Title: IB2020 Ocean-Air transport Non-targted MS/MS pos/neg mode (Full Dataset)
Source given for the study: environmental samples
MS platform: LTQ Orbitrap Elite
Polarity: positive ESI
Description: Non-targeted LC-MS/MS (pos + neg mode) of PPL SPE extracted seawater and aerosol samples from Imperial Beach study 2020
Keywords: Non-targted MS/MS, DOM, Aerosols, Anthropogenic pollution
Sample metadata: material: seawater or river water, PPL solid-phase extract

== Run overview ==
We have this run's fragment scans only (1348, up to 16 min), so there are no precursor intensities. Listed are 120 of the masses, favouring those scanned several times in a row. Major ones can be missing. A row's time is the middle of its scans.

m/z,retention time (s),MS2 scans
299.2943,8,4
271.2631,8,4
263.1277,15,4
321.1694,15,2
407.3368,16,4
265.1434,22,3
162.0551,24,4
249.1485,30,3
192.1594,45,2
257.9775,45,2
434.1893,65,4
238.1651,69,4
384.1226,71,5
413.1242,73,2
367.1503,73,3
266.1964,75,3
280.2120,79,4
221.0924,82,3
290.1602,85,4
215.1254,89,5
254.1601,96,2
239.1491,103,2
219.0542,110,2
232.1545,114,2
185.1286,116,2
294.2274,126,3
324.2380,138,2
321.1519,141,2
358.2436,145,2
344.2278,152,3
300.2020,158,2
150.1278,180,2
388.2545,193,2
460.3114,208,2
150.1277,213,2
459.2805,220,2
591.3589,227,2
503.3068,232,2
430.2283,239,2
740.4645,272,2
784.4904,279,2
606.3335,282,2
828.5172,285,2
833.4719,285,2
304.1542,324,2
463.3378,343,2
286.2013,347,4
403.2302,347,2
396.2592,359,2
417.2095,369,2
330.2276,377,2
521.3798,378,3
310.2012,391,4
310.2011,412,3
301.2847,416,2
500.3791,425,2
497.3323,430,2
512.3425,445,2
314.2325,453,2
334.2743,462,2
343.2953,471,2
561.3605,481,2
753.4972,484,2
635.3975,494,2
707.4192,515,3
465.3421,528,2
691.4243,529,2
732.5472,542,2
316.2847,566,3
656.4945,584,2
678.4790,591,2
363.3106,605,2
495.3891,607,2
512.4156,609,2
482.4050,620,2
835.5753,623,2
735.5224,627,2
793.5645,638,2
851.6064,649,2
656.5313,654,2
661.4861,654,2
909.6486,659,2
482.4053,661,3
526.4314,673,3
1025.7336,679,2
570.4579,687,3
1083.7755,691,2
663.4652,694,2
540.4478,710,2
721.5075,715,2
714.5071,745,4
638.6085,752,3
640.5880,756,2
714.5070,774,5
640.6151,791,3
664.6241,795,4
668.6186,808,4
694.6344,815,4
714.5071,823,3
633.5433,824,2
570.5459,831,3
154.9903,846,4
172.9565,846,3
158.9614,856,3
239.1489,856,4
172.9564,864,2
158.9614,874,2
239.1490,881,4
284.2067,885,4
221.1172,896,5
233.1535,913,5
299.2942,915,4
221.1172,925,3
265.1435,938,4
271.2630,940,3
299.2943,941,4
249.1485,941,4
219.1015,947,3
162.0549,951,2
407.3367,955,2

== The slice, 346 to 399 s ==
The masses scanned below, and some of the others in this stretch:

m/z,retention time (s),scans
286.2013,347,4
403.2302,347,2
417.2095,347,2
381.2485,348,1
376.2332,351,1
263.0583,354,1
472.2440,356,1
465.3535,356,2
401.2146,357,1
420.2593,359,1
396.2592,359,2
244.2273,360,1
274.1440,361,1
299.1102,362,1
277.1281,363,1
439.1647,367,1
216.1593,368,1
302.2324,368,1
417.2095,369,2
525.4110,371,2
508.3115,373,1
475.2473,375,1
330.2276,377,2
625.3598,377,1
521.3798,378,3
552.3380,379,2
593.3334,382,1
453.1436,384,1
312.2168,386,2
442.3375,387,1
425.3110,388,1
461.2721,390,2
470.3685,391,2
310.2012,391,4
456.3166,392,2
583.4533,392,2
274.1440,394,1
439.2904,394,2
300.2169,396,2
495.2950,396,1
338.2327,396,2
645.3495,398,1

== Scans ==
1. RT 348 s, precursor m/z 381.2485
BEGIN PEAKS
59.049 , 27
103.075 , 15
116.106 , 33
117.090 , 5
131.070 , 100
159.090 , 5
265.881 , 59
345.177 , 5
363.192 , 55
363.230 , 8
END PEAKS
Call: Assigned product ions: 131.070 C6H11O3+, 117.090 C6H13O2+, 103.075 C5H11O2+, 59.049 C3H7O+. Ion formula probably C18H37O8+.

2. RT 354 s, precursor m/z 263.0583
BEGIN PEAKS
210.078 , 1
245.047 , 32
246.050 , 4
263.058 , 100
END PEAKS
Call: Clonixin, Cc1c(Cl)cccc1Nc1ncccc1C(=O)O; C13H11ClN2O2, [M+H]+. No standard was run. (p = 0.94).
Possible structures for C13H11ClN2O2 [M+H]+ (probability): Clonixin, Cc1c(Cl)cccc1Nc1ncccc1C(=O)O, p=0.94; other, p=0.06

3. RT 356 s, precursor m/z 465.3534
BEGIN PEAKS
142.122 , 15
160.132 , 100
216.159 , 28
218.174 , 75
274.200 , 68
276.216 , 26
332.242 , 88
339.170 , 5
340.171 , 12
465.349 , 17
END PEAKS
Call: Tentative formulas, best first: C23H49N2O7+ 0.65. Assuming C23H49N2O7+: fragments: 332.242 C17H34NO5+, 218.174 C11H24NO3+, 160.132 C8H18NO2+.

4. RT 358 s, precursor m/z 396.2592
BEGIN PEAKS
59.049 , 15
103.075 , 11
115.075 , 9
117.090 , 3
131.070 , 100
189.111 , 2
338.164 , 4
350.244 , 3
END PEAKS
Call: Fragment formulas: 131.070 C6H11O3+, 59.049 C3H7O+. Likely formula C18H34O8 ([M+NH4]+, ion C18H38NO8+). (p = 0.92)

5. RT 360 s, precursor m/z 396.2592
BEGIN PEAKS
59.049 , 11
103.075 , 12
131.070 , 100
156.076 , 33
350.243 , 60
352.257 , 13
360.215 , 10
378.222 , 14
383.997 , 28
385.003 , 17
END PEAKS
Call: Low-mass fragments fit 156.076 C6H10N3O2+, 131.070 C6H11O3+, 103.075 C5H11O2+.

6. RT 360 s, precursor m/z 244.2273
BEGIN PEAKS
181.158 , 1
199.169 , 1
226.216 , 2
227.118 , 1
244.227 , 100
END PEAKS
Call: Assigned product ions: 226.216 C14H28NO+, 199.169 C12H23O2+, 181.158 C12H21O+. Likely formula C14H29NO2 ([M+H]+, ion C14H30NO2+). (p = 0.82)

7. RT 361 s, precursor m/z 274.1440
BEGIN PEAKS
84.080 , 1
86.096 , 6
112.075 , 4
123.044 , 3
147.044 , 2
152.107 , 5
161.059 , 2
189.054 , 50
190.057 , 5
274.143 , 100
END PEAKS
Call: Peaks explained: 189.054 C11H9O3+, 161.059 C10H9O2+, 152.107 C9H14NO+, 123.044 C7H7O2+, 112.075 C6H10NO+, 86.096 C5H12N+. [M+H]+ of C16H19NO3; best candidate, uncertain: O=C(C=CC=Cc1ccc(O)c(O)c1)N1CCCCC1. (p = 0.66).
Possible structures for C16H19NO3 [M+H]+ (probability): O=C(C=CC=Cc1ccc(O)c(O)c1)N1CCCCC1, p=0.66; other, p=0.34

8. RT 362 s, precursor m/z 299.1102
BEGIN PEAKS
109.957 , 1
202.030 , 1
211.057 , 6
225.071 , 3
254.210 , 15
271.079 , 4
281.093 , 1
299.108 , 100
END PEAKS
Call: Assigned product ions: 271.079 C10H16NaO7+, 211.057 C8H12NaO5+. Composition C12H20NaO7+; not identified further.

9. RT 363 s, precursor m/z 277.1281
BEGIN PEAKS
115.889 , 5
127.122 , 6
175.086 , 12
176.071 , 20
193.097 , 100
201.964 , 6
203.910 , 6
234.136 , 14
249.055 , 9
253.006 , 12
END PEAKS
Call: Ion formula probably C12H21O7+. A better scan would help confirm this.

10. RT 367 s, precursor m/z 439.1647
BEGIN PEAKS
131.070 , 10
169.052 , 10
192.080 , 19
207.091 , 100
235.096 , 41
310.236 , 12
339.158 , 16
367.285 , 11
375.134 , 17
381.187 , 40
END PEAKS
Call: Tentatively CC(O)CCc1nc(Cl)c(CO)n1Cc1ccc(-c2ccccc2-c2nn[nH]n2)cc1 or a related isomer (C22H23ClN6O2, [M+H]+). A better scan would help confirm this. (p = 0.52).
Possible structures for C22H23ClN6O2 [M+H]+ (probability): CC(O)CCc1nc(Cl)c(CO)n1Cc1ccc(-c2ccccc2-c2nn[nH]n2)cc1, p=0.37; CCCC(O)c1nc(Cl)c(CO)n1Cc1ccc(-c2ccccc2-c2nn[nH]n2)cc1, p=0.05; other, p=0.58

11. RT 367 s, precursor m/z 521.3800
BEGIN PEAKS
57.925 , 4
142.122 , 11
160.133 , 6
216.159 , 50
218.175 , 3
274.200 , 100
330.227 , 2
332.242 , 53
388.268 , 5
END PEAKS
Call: Tentative formulas, best first: C26H53N2O8+ 0.69. Assuming C26H53N2O8+: assigned ions: 332.242 C17H34NO5+, 274.200 C14H28NO4+, 216.159 C11H22NO3+.

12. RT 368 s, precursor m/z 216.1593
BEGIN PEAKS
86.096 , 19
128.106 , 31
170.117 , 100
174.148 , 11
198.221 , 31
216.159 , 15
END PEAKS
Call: Ethyl 3-(N-butylacetamido)propionate, CCCCN(CCC(=O)OCC)C(C)=O; C11H21NO3, [M+H]+. No standard was run. (p = 0.93). Likely class: Carboxylic acids and derivatives.
Possible structures for C11H21NO3 [M+H]+ (probability): Ethyl 3-(N-butylacetamido)propionate, CCCCN(CCC(=O)OCC)C(C)=O, p=0.93; other, p=0.07

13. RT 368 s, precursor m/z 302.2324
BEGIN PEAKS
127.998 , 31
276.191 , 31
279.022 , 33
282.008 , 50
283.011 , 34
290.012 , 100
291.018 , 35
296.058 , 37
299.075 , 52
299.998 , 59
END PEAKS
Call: Ion formula probably C16H32NO4+. A better scan would help confirm this.

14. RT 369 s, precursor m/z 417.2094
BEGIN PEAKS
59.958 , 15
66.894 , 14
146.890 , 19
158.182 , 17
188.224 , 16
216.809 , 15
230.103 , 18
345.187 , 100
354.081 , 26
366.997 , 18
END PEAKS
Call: Composition C18H34NaO9+; not identified further. A better scan would help confirm this.

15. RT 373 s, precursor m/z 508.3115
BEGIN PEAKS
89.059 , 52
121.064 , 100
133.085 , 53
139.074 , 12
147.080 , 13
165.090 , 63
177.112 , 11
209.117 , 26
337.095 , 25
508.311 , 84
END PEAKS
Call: Fragment formulas: 165.090 C10H13O2+, 133.085 C6H13O3+, 121.064 C8H9O+. [M+NH4]+ of C24H42O10, probably OCCOCCOCCOCCOCCOCCOCCOCCOCCOc1ccccc1. (p = 0.73).
Possible structures for C24H42O10 [M+NH4]+ (probability): OCCOCCOCCOCCOCCOCCOCCOCCOCCOc1ccccc1, p=0.73; other, p=0.27

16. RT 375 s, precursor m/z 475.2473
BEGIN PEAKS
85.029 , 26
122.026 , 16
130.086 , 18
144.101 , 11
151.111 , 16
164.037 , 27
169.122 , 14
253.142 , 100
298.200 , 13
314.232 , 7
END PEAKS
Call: Low-mass fragments fit 169.122 C10H17O2+, 151.111 C10H15O+, 144.101 C7H14NO2+, 130.086 C6H12NO2+.

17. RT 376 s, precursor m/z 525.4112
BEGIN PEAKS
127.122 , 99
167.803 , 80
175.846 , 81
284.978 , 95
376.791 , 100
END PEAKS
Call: Ion formula probably C26H57N2O8+. A better scan would help confirm this.

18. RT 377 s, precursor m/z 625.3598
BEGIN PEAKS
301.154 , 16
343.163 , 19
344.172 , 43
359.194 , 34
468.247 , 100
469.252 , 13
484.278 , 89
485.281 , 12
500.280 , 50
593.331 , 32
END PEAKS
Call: Fragment formulas: 484.278 C27H38N3O5+, 468.247 C26H34N3O5+. Ion formula probably C34H49N4O7+. (p = 0.50)

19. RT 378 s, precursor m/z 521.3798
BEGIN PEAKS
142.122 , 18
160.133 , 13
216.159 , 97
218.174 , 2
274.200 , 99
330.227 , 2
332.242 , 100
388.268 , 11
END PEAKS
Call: Tentative formulas, best first: C26H53N2O8+ 0.65. Assuming C26H53N2O8+: fragment formulas: 332.242 C17H34NO5+, 274.200 C14H28NO4+, 216.159 C11H22NO3+, 142.122 C8H16NO+.

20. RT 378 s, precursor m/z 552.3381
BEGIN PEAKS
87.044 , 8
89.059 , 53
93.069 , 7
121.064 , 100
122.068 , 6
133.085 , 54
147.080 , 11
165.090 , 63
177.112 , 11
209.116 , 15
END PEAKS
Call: Peaks explained: 209.116 C12H17O3+, 165.090 C10H13O2+, 147.080 C10H11O+, 133.085 C6H13O3+, 121.064 C8H9O+, 89.059 C4H9O2+. [M+NH4]+ of C26H46O11, probably OCCOCCOCCOCCOCCOCCOCCOCCOCCOCCOc1ccccc1. (p = 0.74). Likely class: Phenol ethers.
Possible structures for C26H46O11 [M+NH4]+ (probability): OCCOCCOCCOCCOCCOCCOCCOCCOCCOCCOc1ccccc1, p=0.74; other, p=0.26

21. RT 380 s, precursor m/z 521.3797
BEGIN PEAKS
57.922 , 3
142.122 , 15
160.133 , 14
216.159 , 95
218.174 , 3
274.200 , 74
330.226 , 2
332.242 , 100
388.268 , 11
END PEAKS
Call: Tentative formulas, best first: C26H53N2O8+ 0.68. Assuming C26H53N2O8+: fragment formulas: 332.242 C17H34NO5+, 274.200 C14H28NO4+, 216.159 C11H22NO3+.

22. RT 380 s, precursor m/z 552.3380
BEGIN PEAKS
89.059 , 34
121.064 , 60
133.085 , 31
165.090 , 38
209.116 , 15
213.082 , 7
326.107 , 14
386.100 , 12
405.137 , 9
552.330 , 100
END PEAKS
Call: Tentative formulas, best first: C26H50NO11+ 0.61. Assuming C26H50NO11+: fragment formulas: 165.090 C10H13O2+, 121.064 C8H9O+.

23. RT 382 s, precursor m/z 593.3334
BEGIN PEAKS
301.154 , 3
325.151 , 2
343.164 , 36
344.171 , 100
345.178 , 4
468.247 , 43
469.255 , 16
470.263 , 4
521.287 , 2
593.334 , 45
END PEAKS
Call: Assigned ions: 470.263 C26H36N3O5+, 468.247 C26H34N3O5+, 343.164 C19H23N2O4+. Likely formula C33H44N4O6 ([M+H]+, ion C33H45N4O6+). (p = 0.74).
Possible structures for C33H44N4O6 [M+H]+ (probability): CCC1=C(C)C(Cc2[nH]c(C=C3N=C(CC4NC(=O)C(C)C4CC)C(C)=C3CCC(=O)O)c(CCC(=O)O)c2C)NC1=O (in silico), p=0.19; other, p=0.81

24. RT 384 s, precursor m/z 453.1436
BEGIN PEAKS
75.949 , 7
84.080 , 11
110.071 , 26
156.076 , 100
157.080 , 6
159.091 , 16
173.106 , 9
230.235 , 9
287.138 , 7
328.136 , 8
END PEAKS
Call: Tentative formulas, best first: C19H25N4O7S+ 0.27. Low-mass fragments fit 173.106 C11H13N2+, 159.091 C10H11N2+, 156.076 C6H10N3O2+, 110.071 C5H8N3+, 84.080 C5H10N+.

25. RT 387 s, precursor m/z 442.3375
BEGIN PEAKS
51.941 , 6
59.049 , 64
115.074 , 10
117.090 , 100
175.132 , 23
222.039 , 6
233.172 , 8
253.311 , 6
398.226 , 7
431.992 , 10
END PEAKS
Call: [M+NH4]+ of C21H44O8; probably PPG (7), CC(O)COC(C)COC(C)COC(C)COC(C)COC(C)COC(C)CO or a near isomer. A better scan would help confirm this. (p = 0.85).
Possible structures for C21H44O8 [M+NH4]+ (probability): PPG (7), CC(O)COC(C)COC(C)COC(C)COC(C)COC(C)COC(C)CO, p=0.45; CC(O)COCC(C)OCC(C)OCC(C)OCC(C)OCC(C)OCC(C)O, p=0.05; other, p=0.50

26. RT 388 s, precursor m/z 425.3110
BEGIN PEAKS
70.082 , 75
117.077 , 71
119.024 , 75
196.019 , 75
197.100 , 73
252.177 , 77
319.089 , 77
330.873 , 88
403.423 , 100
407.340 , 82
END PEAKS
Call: Ion formula probably C21H45O8+. A better scan would help confirm this.

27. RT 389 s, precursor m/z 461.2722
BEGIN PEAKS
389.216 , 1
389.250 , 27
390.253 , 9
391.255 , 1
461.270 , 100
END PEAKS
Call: Likely formula C21H42O9 ([M+Na]+, ion C21H42NaO9+). (p = 0.78).
Possible structures for C21H42O9 [M+Na]+ (probability): CC(O)COC(C)COC(C)COC(C)COC(C)COC(C)COCCC(=O)O, p=0.24; CC(O)COC(C)COC(C)COC(C)COC(C)COC(C)COC(C)C(=O)O (in silico), p=0.11; other, p=0.65

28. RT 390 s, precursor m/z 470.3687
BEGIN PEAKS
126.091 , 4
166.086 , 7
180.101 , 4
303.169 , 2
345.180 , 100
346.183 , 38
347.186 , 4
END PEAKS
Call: Composition C23H52NO8+; not identified further. A better scan would help confirm this. Much of the strong signal is not assigned to this ion.

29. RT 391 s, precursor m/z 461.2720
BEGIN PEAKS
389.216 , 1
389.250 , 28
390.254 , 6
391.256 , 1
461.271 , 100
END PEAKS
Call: Likely formula C21H42O9 ([M+Na]+, ion C21H42NaO9+). (p = 0.78).
Possible structures for C21H42O9 [M+Na]+ (probability): CC(O)COC(C)COC(C)COC(C)COC(C)COC(C)COCCC(=O)O, p=0.24; CC(O)COC(C)COC(C)COC(C)COC(C)COC(C)COC(C)C(=O)O (in silico), p=0.11; other, p=0.65

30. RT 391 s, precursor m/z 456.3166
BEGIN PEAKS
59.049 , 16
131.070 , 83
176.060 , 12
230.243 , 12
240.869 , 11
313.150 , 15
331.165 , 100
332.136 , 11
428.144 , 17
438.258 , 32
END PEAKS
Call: Appears at about the same time as scan 27, and the two masses fit one molecule, C21H42O9, as [M+Na]+ there and [M+NH4]+ here. So this ion is probably C21H46NO9+.

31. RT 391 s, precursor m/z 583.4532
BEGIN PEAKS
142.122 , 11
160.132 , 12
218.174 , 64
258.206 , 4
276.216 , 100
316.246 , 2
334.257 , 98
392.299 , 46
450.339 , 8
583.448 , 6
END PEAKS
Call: Tentative formulas, best first: C29H63N2O9+ 0.13. Low-mass fragments fit 160.132 C8H18NO2+, 142.122 C8H16NO+.

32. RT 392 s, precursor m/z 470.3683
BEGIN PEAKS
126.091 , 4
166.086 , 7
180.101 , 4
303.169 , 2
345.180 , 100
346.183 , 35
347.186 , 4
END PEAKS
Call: Composition C23H52NO8+; not identified further. A better scan would help confirm this. Much of the strong signal is not assigned to this ion.

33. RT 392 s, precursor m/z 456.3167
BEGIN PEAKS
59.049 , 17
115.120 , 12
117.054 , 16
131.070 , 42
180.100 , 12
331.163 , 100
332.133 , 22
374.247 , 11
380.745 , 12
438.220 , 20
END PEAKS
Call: Comes out with scan 27, and the two masses fit one molecule, C21H42O9, as [M+Na]+ there and [M+NH4]+ here. The ion is then C21H46NO9+.

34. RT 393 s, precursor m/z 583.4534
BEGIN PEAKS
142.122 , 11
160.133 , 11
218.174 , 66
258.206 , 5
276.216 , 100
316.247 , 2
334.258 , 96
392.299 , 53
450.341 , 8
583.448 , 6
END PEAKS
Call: Tentative formulas, best first: C29H63N2O9+ 0.09. Low-mass fragments fit 160.133 C8H18NO2+, 142.122 C8H16NO+.

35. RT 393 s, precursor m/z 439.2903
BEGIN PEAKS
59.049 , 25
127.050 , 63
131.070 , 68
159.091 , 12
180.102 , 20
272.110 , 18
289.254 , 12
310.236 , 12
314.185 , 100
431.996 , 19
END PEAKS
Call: Comes out with scan 27, and together they fit one molecule, C21H42O9, as [M+Na]+ there and [M+H]+ here. The ion is then C21H43O9+.

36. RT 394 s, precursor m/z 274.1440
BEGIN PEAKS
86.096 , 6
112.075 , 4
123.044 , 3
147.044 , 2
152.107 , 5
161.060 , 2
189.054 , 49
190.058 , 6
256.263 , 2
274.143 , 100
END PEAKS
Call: Peaks explained: 189.054 C11H9O3+, 161.060 C10H9O2+, 152.107 C9H14NO+, 123.044 C7H7O2+, 112.075 C6H10NO+, 86.096 C5H12N+. [M+H]+ of C16H19NO3; best candidate, uncertain: O=C(C=CC=Cc1ccc(O)c(O)c1)N1CCCCC1. (p = 0.65).
Possible structures for C16H19NO3 [M+H]+ (probability): O=C(C=CC=Cc1ccc(O)c(O)c1)N1CCCCC1, p=0.65; other, p=0.35

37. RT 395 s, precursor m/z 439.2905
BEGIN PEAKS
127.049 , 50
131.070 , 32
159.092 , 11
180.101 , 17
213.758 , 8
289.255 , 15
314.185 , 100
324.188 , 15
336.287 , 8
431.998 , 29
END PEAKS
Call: Appears at about the same time as scan 27, and together they fit one molecule, C21H42O9, as [M+Na]+ there and [M+H]+ here. That would make the ion C21H43O9+.

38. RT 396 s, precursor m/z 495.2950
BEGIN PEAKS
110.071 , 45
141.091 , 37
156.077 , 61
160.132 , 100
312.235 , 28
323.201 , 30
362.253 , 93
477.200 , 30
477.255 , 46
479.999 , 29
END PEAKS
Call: Low-mass fragments fit 141.091 C8H13O2+, 110.071 C5H8N3+.

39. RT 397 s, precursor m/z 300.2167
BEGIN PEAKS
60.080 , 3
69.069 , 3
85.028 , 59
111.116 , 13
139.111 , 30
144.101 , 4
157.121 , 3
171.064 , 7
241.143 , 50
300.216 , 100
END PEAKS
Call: Fragments are those of a acylcarnitine. Mass fits CAR 9:1, C16H29NO4, as [M+H]+. Double-bond position and branching are not determined.

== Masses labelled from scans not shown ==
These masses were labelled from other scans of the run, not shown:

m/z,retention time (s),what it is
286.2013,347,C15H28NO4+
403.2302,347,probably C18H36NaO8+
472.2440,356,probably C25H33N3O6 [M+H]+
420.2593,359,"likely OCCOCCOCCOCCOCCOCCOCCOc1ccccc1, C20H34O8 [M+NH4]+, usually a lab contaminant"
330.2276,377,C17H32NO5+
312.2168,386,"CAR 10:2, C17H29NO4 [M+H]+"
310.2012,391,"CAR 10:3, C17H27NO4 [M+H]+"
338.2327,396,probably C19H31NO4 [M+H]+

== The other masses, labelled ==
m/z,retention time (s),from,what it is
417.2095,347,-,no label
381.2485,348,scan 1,tentatively C18H37O8+
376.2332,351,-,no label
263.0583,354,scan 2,"Clonixin, C13H11ClN2O2 [M+H]+"
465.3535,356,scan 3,no label
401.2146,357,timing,probably [M+Na]+ of the molecule that gives 396.2592 (C18H34O8)
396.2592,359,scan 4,probably C18H34O8 [M+NH4]+
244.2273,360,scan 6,probably C14H29NO2 [M+H]+
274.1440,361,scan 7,"tentatively O=C(C=CC=Cc1ccc(O)c(O)c1)N1CCCCC1, C16H19NO3 [M+H]+"
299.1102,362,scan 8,probably C12H20NaO7+
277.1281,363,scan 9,tentatively C12H21O7+
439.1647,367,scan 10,"tentatively CC(O)CCc1nc(Cl)c(CO)n1Cc1ccc(-c2ccccc2-c2nn[nH]n2)cc1 or an isomer, C22H23ClN6O2 [M+H]+"
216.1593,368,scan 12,"Ethyl 3-(N-butylacetamido)propionate, C11H21NO3 [M+H]+"
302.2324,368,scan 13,tentatively C16H32NO4+
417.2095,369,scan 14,probably C18H34NaO9+
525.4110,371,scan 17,tentatively C26H57N2O8+
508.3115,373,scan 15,"likely OCCOCCOCCOCCOCCOCCOCCOCCOCCOc1ccccc1, C24H42O10 [M+NH4]+, usually a lab contaminant"
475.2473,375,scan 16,no label
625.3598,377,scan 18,tentatively C34H49N4O7+
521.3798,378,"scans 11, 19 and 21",no label
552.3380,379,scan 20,"likely OCCOCCOCCOCCOCCOCCOCCOCCOCCOCCOc1ccccc1, C26H46O11 [M+NH4]+, usually a lab contaminant"
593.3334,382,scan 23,probably C33H44N4O6 [M+H]+
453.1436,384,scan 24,no label
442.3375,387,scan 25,"likely PPG (7) or an isomer, C21H44O8 [M+NH4]+, usually a lab contaminant"
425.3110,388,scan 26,tentatively C21H45O8+
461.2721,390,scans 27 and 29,probably C21H42O9 [M+Na]+
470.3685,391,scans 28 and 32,probably C23H52NO8+ (the spectrum may be mixed)
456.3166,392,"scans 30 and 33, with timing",probably [M+NH4]+ of the molecule that gives 461.2721 (C21H42O9)
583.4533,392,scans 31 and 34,no label
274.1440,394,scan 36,"tentatively O=C(C=CC=Cc1ccc(O)c(O)c1)N1CCCCC1, C16H19NO3 [M+H]+"
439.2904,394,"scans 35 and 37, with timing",probably [M+H]+ of the molecule that gives 461.2721 (C21H42O9)
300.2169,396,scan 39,"CAR 9:1, C16H29NO4 [M+H]+"
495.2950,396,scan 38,no label
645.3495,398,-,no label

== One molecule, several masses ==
- At 359 s, 2 masses probably come from one molecule, C18H34O8: 396.2592 [M+NH4]+ and 401.2146 [M+Na]+.
- At 390 s, 3 masses probably come from one molecule, C21H42O9: 461.2721 [M+Na]+, 439.2904 [M+H]+ and 456.3166 [M+NH4]+.